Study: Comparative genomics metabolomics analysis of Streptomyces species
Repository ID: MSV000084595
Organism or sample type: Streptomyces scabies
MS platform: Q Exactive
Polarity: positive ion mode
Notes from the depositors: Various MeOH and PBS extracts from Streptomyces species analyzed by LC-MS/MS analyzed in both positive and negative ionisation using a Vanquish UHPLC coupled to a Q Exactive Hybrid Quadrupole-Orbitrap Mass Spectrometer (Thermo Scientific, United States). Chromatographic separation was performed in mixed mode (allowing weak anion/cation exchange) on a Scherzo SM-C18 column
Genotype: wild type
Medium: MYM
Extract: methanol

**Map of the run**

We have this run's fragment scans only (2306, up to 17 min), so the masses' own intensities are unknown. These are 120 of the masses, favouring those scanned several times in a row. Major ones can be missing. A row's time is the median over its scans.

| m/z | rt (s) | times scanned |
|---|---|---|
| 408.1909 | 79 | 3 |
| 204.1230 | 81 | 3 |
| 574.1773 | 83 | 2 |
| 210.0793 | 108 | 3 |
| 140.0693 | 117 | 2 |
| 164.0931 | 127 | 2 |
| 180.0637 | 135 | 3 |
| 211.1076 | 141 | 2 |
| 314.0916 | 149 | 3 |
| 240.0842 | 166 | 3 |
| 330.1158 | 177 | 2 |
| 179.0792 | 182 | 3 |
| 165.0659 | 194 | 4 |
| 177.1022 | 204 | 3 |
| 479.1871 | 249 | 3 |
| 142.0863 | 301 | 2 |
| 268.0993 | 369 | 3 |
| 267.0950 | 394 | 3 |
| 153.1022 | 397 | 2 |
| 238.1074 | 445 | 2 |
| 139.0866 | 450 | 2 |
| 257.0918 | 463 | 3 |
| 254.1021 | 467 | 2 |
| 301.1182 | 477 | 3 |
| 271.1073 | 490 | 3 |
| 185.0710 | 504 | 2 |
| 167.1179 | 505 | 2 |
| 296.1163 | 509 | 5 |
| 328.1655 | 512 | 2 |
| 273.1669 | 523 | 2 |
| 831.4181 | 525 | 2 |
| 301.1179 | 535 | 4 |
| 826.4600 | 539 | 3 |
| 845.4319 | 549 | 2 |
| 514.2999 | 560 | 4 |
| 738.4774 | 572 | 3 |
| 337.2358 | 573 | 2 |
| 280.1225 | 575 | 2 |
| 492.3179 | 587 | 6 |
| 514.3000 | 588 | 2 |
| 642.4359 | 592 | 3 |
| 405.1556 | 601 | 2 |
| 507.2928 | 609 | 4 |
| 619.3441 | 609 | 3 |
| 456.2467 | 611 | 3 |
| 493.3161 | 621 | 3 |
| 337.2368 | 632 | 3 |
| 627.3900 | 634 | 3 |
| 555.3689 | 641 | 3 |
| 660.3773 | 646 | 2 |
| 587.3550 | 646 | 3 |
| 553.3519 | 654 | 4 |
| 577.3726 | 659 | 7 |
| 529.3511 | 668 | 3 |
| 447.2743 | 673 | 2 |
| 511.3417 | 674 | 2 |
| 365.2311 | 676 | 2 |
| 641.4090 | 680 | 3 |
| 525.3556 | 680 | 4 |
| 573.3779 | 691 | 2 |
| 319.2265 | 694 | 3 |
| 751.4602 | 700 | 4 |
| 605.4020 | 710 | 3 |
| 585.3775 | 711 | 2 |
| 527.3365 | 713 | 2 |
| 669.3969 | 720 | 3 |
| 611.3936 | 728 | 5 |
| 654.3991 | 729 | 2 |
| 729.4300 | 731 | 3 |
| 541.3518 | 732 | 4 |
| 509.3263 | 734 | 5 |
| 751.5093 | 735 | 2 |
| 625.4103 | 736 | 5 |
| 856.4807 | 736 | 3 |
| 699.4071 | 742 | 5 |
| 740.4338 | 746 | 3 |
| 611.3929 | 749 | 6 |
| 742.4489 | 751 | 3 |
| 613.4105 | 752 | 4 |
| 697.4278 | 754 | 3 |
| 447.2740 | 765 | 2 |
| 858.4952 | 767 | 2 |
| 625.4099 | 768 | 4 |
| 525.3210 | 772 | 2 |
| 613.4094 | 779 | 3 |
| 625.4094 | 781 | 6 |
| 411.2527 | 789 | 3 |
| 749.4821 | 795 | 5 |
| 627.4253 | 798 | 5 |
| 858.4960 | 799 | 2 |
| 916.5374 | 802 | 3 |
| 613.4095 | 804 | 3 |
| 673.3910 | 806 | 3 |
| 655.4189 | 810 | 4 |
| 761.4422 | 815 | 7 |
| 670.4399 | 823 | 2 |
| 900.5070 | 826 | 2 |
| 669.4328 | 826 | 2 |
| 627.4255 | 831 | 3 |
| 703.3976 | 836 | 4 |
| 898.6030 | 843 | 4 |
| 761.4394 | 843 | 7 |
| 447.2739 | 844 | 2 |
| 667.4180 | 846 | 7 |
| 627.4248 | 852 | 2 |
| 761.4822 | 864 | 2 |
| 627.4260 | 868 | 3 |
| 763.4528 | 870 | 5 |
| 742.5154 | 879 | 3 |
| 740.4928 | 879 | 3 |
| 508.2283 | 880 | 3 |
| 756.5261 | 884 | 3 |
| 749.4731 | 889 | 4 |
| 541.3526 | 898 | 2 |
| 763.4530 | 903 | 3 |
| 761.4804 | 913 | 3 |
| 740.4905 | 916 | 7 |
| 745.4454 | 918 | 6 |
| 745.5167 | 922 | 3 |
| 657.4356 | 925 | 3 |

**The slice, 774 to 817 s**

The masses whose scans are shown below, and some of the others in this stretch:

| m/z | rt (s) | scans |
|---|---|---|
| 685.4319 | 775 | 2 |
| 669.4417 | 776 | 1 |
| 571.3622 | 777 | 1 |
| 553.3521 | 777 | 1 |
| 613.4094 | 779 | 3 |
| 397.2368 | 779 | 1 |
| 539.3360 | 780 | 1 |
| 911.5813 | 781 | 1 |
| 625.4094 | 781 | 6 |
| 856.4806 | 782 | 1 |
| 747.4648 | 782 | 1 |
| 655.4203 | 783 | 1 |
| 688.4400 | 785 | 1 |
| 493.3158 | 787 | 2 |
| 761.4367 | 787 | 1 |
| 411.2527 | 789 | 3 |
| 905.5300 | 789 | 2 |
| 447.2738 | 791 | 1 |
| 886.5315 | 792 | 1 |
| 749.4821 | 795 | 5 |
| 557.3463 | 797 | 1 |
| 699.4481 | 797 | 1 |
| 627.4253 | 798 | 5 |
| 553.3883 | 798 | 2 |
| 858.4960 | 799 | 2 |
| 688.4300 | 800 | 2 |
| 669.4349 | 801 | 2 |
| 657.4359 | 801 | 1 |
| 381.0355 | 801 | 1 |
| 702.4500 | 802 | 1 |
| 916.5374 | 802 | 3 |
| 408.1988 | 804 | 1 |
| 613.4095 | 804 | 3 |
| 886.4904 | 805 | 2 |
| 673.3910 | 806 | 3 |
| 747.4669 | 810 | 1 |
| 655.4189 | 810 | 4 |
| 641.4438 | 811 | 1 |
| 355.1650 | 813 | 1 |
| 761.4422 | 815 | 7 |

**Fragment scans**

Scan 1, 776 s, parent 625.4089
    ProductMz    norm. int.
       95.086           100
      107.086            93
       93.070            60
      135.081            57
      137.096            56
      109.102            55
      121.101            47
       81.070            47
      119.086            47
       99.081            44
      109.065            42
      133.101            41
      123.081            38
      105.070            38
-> Formula candidates: C38H57O7+, score 0.62. The first would be C38H56O7 as [M+H]+. Assuming C38H57O7+: assigned product ions: 137.096 C9H13O+, 135.081 C9H11O+, 133.101 C10H13+, 123.081 C8H11O+, 121.101 C9H13+, 119.086 C9H11+, 109.102 C8H13+, 109.065 C7H9O+, 107.086 C8H11+, 105.070 C8H9+, 99.081 C6H11O+, 95.086 C7H11+, 93.070 C7H9+, 81.070 C6H9+.

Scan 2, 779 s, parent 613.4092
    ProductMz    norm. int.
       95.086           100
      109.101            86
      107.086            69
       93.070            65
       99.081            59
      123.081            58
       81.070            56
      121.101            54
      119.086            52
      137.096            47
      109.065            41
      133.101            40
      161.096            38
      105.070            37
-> The ion is C37H57O7+.
Peak formulas, by exact mass: 81.070 C6H9+; 93.070 C7H9+; 95.086 C7H11+; 99.081 C6H11O+; 105.070 C8H9+; 107.086 C8H11+; 109.065 C7H9O+; 109.101 C8H13+; 119.086 C9H11+; 121.101 C9H13+; 123.081 C8H11O+; 133.101 C10H13+; 137.096 C9H13O+; 161.096 C11H13O+

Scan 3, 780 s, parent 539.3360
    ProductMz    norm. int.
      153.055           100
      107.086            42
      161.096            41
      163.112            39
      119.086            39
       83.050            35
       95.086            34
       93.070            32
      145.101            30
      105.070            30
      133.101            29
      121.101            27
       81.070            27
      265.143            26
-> Ion formula probably C33H47O6+. This scan alone may not settle the call.
Peak formulas, by exact mass: 81.070 C6H9+; 83.050 C5H7O+; 93.070 C7H9+; 95.086 C7H11+; 105.070 C8H9+; 107.086 C8H11+; 119.086 C9H11+; 121.101 C9H13+; 133.101 C10H13+; 145.101 C11H13+; 153.055 C8H9O3+; 161.096 C11H13O+; 163.112 C11H15O+; 265.143 C15H21O4+

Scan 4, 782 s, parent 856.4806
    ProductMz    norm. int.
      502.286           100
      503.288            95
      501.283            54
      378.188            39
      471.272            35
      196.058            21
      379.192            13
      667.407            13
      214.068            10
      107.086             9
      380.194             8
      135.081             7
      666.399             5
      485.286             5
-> Ion formula probably C45H71NNaO13+.
Peak formulas, by exact mass: 107.086 C8H11+; 135.081 C9H11O+; 196.058 C7H11NNaO4+; 214.068 C7H13NNaO5+; 378.188 C18H29NNaO6+; 471.272 C26H40NaO6+; 501.283 C27H42NaO7+; 502.286 C21H44NO12+; 503.288 C28H41NO7+•; 666.399 C37H57NNaO8+; 667.407 C36H59O11+
Possible structures for C45H71NO13 [M+Na]+ (probability): 7% CC=CC1OC(O)(C(C)C(O)C(C)C2OC(=O)C(OC)=CC(C)=CC(C)C(O)C(CC)C=C(C)CC(C)=CC=CC2O)CC(OC2CC(O)C(OC(N)=O)C(C)O2)C1C (in silico); 5% CC=CC1OC(O)(C(C)C(O)C(C)C2OC(=O)C(OC)=CC(C)=CC(C)C(O)C(C)C=C(C)CC(C)=CC=CC2OC)CC(OC2CC(O)C(OC(N)=O)C(C)O2)C1C (in silico); 88% other

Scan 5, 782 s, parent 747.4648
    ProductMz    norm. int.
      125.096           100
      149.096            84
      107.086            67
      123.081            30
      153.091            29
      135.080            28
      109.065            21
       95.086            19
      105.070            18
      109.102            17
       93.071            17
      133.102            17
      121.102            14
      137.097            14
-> Ion formula probably C42H67O11+. This scan alone may not settle the call.
Peak formulas, by exact mass: 93.071 C7H9+; 95.086 C7H11+; 105.070 C8H9+; 107.086 C8H11+; 109.065 C7H9O+; 109.102 C8H13+; 121.102 C9H13+; 123.081 C8H11O+; 125.096 C8H13O+; 133.102 C10H13+; 135.080 C9H11O+; 137.097 C9H13O+; 149.096 C10H13O+; 153.091 C9H13O2+

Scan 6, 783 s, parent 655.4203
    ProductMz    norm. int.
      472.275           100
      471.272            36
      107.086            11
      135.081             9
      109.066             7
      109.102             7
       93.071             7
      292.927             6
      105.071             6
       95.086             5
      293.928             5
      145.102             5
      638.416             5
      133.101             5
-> Likely formula C37H60O8 ([M+Na]+, ion C37H60NaO8+).

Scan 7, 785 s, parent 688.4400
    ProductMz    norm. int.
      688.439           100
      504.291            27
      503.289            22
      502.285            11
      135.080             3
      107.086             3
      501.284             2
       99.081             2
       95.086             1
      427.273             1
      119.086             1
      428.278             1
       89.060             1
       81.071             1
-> Fragments with one fitting formula: 135.080 C9H11O+, 107.086 C8H11+, 99.081 C6H11O+, 95.086 C7H11+.

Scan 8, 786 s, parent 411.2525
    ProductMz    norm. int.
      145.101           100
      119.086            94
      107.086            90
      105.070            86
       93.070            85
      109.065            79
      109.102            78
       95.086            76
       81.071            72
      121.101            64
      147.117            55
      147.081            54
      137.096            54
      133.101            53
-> The ion is C26H35O4+.
Peak formulas, by exact mass: 81.071 C6H9+; 93.070 C7H9+; 95.086 C7H11+; 105.070 C8H9+; 107.086 C8H11+; 109.065 C7H9O+; 109.102 C8H13+; 119.086 C9H11+; 121.101 C9H13+; 133.101 C10H13+; 137.096 C9H13O+; 145.101 C11H13+; 147.081 C10H11O+; 147.117 C11H15+

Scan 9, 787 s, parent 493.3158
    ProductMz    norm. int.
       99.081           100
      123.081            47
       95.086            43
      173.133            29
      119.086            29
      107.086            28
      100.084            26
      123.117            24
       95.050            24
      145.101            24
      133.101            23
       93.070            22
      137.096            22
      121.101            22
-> Ion formula probably C28H45O7+.
Peak formulas, by exact mass: 93.070 C7H9+; 95.050 C6H7O+; 95.086 C7H11+; 99.081 C6H11O+; 107.086 C8H11+; 119.086 C9H11+; 121.101 C9H13+; 123.081 C8H11O+; 123.117 C9H15+; 133.101 C10H13+; 137.096 C9H13O+; 145.101 C11H13+; 173.133 C13H17+

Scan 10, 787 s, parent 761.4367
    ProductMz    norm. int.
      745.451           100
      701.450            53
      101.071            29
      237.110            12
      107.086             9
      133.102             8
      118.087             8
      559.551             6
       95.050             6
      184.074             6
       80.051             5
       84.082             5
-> Fragments with one fitting formula: 133.102 C10H13+, 118.087 C5H12NO2+, 107.086 C8H11+, 101.071 C4H9N2O+.

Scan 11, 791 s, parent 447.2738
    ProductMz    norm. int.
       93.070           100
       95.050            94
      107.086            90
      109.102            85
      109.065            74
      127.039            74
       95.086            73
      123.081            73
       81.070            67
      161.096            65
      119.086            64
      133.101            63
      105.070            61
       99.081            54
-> Ion formula probably C26H39O6+.
Peak formulas, by exact mass: 81.070 C6H9+; 93.070 C7H9+; 95.050 C6H7O+; 95.086 C7H11+; 99.081 C6H11O+; 105.070 C8H9+; 107.086 C8H11+; 109.065 C7H9O+; 109.102 C8H13+; 119.086 C9H11+; 123.081 C8H11O+; 127.039 C6H7O3+; 133.101 C10H13+; 161.096 C11H13O+

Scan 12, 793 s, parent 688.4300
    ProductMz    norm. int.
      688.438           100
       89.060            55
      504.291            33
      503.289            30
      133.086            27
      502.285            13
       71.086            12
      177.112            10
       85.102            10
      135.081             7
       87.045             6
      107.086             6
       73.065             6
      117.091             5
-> Fragments with one fitting formula: 135.081 C9H11O+, 133.086 C6H13O3+, 117.091 C6H13O2+, 107.086 C8H11+, 89.060 C4H9O2+, 87.045 C4H7O2+.

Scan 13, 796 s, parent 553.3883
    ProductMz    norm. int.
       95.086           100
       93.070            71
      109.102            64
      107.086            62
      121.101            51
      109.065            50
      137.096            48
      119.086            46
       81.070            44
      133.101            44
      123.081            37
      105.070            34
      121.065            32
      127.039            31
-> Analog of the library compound (COC(=O)C1(C)CCC2(C)CCC3(C)C(=CC(=O)C4C5(C)CCC(=O)C(C)(C)C5CCC43C)C2C1); mass difference +70.0419, +C4H6O. Likely C35H52O5, observed as [M+H]+. Treat the relationship as a lead only.
Peak formulas, by exact mass: 81.070 C6H9+; 93.070 C7H9+; 95.086 C7H11+; 105.070 C8H9+; 107.086 C8H11+; 109.065 C7H9O+; 109.102 C8H13+; 119.086 C9H11+; 121.065 C8H9O+; 121.101 C9H13+; 123.081 C8H11O+; 133.101 C10H13+; 137.096 C9H13O+

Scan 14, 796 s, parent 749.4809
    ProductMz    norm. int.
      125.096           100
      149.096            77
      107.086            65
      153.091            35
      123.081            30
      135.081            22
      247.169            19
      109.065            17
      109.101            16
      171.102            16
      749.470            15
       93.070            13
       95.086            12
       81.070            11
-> The ion is C42H69O11+.
Peak formulas, by exact mass: 81.070 C6H9+; 93.070 C7H9+; 95.086 C7H11+; 107.086 C8H11+; 109.065 C7H9O+; 109.101 C8H13+; 123.081 C8H11O+; 125.096 C8H13O+; 135.081 C9H11O+; 149.096 C10H13O+; 153.091 C9H13O2+; 171.102 C9H15O3+; 247.169 C16H23O2+

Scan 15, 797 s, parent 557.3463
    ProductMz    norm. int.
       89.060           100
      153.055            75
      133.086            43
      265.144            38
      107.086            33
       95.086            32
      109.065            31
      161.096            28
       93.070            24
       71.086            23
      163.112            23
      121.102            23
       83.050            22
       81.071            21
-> Ion formula probably C33H49O7+. This scan alone may not settle the call.
Peak formulas, by exact mass: 71.086 C5H11+; 81.071 C6H9+; 83.050 C5H7O+; 93.070 C7H9+; 95.086 C7H11+; 107.086 C8H11+; 109.065 C7H9O+; 121.102 C9H13+; 153.055 C8H9O3+; 161.096 C11H13O+; 163.112 C11H15O+; 265.144 C15H21O4+
Possible structures for C33H48O7 [M+H]+ (probability): 10% Kazusamycin, CCC(C=CC1OC(=O)C=CC1C)=CC(C)CC=CC(C)=CC(CO)C(=O)C(C)C(O)C(C)CC(C)=CC(=O)O; 90% other

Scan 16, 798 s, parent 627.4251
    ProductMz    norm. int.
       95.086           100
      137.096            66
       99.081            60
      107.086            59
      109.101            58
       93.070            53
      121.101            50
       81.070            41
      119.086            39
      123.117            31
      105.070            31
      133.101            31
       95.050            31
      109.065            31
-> Level 4: C38H58O7 | [M+H]+.
Peak formulas, by exact mass: 81.070 C6H9+; 93.070 C7H9+; 95.050 C6H7O+; 95.086 C7H11+; 99.081 C6H11O+; 105.070 C8H9+; 107.086 C8H11+; 109.065 C7H9O+; 109.101 C8H13+; 119.086 C9H11+; 121.101 C9H13+; 123.117 C9H15+; 133.101 C10H13+; 137.096 C9H13O+

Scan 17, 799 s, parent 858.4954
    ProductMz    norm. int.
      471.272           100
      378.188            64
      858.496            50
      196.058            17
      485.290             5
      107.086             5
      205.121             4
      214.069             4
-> Likely formula C45H73NO13 ([M+Na]+, ion C45H73NNaO13+).
Peak formulas, by exact mass: 107.086 C8H11+; 196.058 C7H11NNaO4+; 205.121 C11H18NaO2+; 378.188 C18H29NNaO6+; 471.272 C26H40NaO6+; 485.290 C29H41O6+; 858.496 precursor

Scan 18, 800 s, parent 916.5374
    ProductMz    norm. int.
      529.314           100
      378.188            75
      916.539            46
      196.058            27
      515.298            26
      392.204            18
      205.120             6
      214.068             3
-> Ion formula probably C48H79NNaO14+.
Peak formulas, by exact mass: 196.058 C7H11NNaO4+; 205.120 C11H18NaO2+; 378.188 C18H29NNaO6+; 392.204 C19H31NNaO6+; 515.298 C28H44NaO7+; 529.314 C29H46NaO7+; 916.539 precursor

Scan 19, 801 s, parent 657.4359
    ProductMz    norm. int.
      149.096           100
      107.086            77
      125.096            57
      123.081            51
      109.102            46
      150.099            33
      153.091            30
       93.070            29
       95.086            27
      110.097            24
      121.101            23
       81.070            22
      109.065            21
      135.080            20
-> [M+H]+ of C39H60O8; a weak lead is C=CC=CCCC1OC2CCC3(C)OC4C(O)CC5(C)OC(CCC=C(C)C(C)=CC=O)C(C)CC5OC4CC3OC2CCC1(C)O or something close to it.
Peak formulas, by exact mass: 81.070 C6H9+; 93.070 C7H9+; 95.086 C7H11+; 107.086 C8H11+; 109.065 C7H9O+; 109.102 C8H13+; 121.101 C9H13+; 123.081 C8H11O+; 125.096 C8H13O+; 135.080 C9H11O+; 149.096 C10H13O+; 153.091 C9H13O2+
Possible structures for C39H60O8 [M+H]+ (probability): 17% C=CC=CCCC1OC2CCC3(C)OC4C(O)CC5(C)OC(CCC=C(C)C(C)=CC=O)C(C)CC5OC4CC3OC2CCC1(C)O; 10% C=CC=CCCC1CC(C)(O)CC2OC3CC4OC5CC(C)C(CCC=C(C)C(C)=CC=O)OC5(C)CC(O)C4OC3(C)CCC2O1; 73% other

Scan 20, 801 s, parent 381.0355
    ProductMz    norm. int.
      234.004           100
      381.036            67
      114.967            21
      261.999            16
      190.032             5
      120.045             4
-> Ion formula probably C19H13N2O3S2+.
Peak formulas, by exact mass: 114.967 C4H3S2+; 190.032 C10H8NOS+; 234.004 C11H8NOS2+; 261.999 C12H8NO2S2+; 381.036 precursor

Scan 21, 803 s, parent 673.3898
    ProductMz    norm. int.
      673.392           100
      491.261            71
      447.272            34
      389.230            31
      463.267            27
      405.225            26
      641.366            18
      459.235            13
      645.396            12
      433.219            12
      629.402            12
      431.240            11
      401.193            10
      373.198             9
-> Neutral losses: CO to 645.396, CO2 to 629.402.

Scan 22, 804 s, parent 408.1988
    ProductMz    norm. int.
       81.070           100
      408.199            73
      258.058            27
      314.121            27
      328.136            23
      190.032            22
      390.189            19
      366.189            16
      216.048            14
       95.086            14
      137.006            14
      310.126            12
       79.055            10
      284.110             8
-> Neutral losses: H2O to 390.189, C2H2O to 366.189. Fragments with one fitting formula: 95.086 C7H11+.

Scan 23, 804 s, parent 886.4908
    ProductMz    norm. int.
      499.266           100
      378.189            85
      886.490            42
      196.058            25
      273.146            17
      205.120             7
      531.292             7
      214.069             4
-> Likely formula C46H73NO14 ([M+Na]+, ion C46H73NNaO14+). Likely class: Macrolides and analogues.
Peak formulas, by exact mass: 196.058 C7H11NNaO4+; 205.120 C11H18NaO2+; 214.069 C7H13NNaO5+; 273.146 C15H22NaO3+; 378.189 C18H29NNaO6+; 499.266 C27H40NaO7+; 886.490 precursor
Possible structures for C46H73NO14 [M+Na]+ (probability): 16% CC=CC1OC(O)(C(C)C(O)C(C)C2OC(=O)C(OC)=CC(C)=CC(C)C(O)C(CC)C(=O)C(C)CC(C)=CC=CC2OC)CC(OC2CC(O)C(OC(N)=O)C(C)O2)C1C (in silico); 84% other

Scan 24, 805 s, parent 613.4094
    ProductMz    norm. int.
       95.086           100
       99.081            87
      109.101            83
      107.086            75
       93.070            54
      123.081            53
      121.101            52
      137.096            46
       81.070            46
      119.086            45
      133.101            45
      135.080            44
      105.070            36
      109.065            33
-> The ion is C37H57O7+.
Peak formulas, by exact mass: 81.070 C6H9+; 93.070 C7H9+; 95.086 C7H11+; 99.081 C6H11O+; 105.070 C8H9+; 107.086 C8H11+; 109.065 C7H9O+; 109.101 C8H13+; 119.086 C9H11+; 121.101 C9H13+; 123.081 C8H11O+; 133.101 C10H13+; 135.080 C9H11O+; 137.096 C9H13O+

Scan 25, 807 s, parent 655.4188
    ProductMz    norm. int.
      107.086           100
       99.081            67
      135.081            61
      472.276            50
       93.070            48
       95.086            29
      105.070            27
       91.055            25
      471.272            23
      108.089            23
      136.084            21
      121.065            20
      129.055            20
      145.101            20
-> Likely formula C37H60O8 ([M+Na]+, ion C37H60NaO8+). This scan alone may not settle the call.
Peak formulas, by exact mass: 91.055 C7H7+; 93.070 C7H9+; 95.086 C7H11+; 99.081 C6H11O+; 105.070 C8H9+; 107.086 C8H11+; 121.065 C8H9O+; 129.055 C6H9O3+; 135.081 C9H11O+; 145.101 C11H13+; 471.272 C26H40NaO6+

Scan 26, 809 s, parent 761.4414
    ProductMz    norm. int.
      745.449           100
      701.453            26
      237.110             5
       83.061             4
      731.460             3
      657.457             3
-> Ion formula probably C40H66NaO12+. Another ion of the same compound would help confirm this.

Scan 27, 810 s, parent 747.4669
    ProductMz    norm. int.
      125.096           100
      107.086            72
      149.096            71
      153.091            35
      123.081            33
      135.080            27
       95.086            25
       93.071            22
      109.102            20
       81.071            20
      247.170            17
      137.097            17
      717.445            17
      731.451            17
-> Fragments with one fitting formula: 149.096 C10H13O+, 137.097 C9H13O+, 125.096 C8H13O+, 123.081 C8H11O+, 109.102 C8H13+, 107.086 C8H11+.

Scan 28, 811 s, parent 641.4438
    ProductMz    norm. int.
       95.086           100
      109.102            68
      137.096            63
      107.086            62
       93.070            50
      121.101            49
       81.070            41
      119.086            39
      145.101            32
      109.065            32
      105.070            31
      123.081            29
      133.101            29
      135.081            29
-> Fragments with one fitting formula: 145.101 C11H13+, 137.096 C9H13O+, 135.081 C9H11O+, 133.101 C10H13+, 123.081 C8H11O+, 121.101 C9H13+, 119.086 C9H11+, 109.102 C8H13+, 109.065 C7H9O+, 107.086 C8H11+, 105.070 C8H9+, 95.086 C7H11+, 93.070 C7H9+, 81.070 C6H9+.

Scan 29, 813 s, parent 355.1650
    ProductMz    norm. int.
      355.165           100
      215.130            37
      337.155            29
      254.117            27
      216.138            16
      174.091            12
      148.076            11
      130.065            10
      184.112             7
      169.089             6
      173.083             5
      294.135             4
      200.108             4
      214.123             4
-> [M+H]+ of C20H22N2O4; best candidate, uncertain: Asperorydine H, CNc1cccc2c1C(=O)C1C3C(O)=C(C(C)=O)C(=O)N3C(C)(C)C1C2.
Peak formulas, by exact mass: 130.065 C9H8N+; 148.076 C9H10NO+; 169.089 C12H11N+•; 173.083 C11H11NO+•; 174.091 C11H12NO+; 184.112 C13H14N+; 200.108 C13H14NO+; 214.123 C14H16NO+; 215.130 C14H17NO+•; 216.138 C14H18NO+; 254.117 C16H16NO2+; 337.155 C20H21N2O3+; 355.165 precursor
Possible structures for C20H22N2O4 [M+H]+ (probability): 65% Asperorydine H, CNc1cccc2c1C(=O)C1C3C(O)=C(C(C)=O)C(=O)N3C(C)(C)C1C2; 35% other

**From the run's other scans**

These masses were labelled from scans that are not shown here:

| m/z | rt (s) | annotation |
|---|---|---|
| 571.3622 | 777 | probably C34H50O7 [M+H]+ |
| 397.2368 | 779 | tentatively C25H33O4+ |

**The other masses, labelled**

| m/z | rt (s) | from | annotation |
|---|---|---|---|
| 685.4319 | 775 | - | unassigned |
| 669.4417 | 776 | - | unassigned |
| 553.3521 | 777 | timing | probably [M+H-H2O]+ of the molecule that gives 571.3622 (C34H50O7) |
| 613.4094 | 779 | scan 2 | C37H57O7+ |
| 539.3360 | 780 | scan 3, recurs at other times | tentatively C33H47O6+ (perhaps background, or a peak's tail) |
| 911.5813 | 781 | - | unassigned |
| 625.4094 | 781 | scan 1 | unassigned |
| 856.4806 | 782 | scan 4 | tentatively C45H71NNaO13+ |
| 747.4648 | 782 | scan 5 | tentatively C42H67O11+ |
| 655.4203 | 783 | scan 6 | probably C37H60O8 [M+Na]+ |
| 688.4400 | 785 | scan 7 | unassigned |
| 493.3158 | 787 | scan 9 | tentatively C28H45O7+ |
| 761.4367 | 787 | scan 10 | unassigned |
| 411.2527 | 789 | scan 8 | C26H35O4+ |
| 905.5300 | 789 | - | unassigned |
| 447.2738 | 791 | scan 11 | tentatively C26H39O6+ |
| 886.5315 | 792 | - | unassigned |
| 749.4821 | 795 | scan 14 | C42H69O11+ |
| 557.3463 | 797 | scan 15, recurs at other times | tentatively C33H49O7+ (perhaps background, or a peak's tail) |
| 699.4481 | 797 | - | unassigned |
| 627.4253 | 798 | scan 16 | probably C38H58O7 [M+H]+ |
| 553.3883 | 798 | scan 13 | probably C35H52O5 [M+H]+ |
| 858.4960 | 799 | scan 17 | probably C45H73NO13 [M+Na]+ |
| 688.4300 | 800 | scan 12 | unassigned |
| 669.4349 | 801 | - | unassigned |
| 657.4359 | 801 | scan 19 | tentatively C=CC=CCCC1OC2CCC3(C)OC4C(O)CC5(C)OC(CCC=C(C)C(C)=CC=O)C(C)CC5OC4CC3OC2CCC1(C)O or an isomer, C39H60O8 [M+H]+ |
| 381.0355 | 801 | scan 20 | tentatively C19H13N2O3S2+ |
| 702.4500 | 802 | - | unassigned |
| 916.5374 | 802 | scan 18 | tentatively C48H79NNaO14+ |
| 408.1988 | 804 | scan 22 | unassigned |
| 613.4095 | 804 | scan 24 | C37H57O7+ |
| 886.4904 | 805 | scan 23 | probably C46H73NO14 [M+Na]+ |
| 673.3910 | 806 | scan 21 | unassigned |
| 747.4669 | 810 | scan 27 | unassigned |
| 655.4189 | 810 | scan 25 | probably C37H60O8 [M+Na]+ |
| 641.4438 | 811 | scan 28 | unassigned |
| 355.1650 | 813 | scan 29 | tentatively Asperorydine H, C20H22N2O4 [M+H]+ |
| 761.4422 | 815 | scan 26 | tentatively C40H66NaO12+ |

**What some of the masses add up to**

- At 777 s, 2 masses probably come from one molecule, C34H50O7: 571.3622 [M+H]+ and 553.3521 [M+H-H2O]+.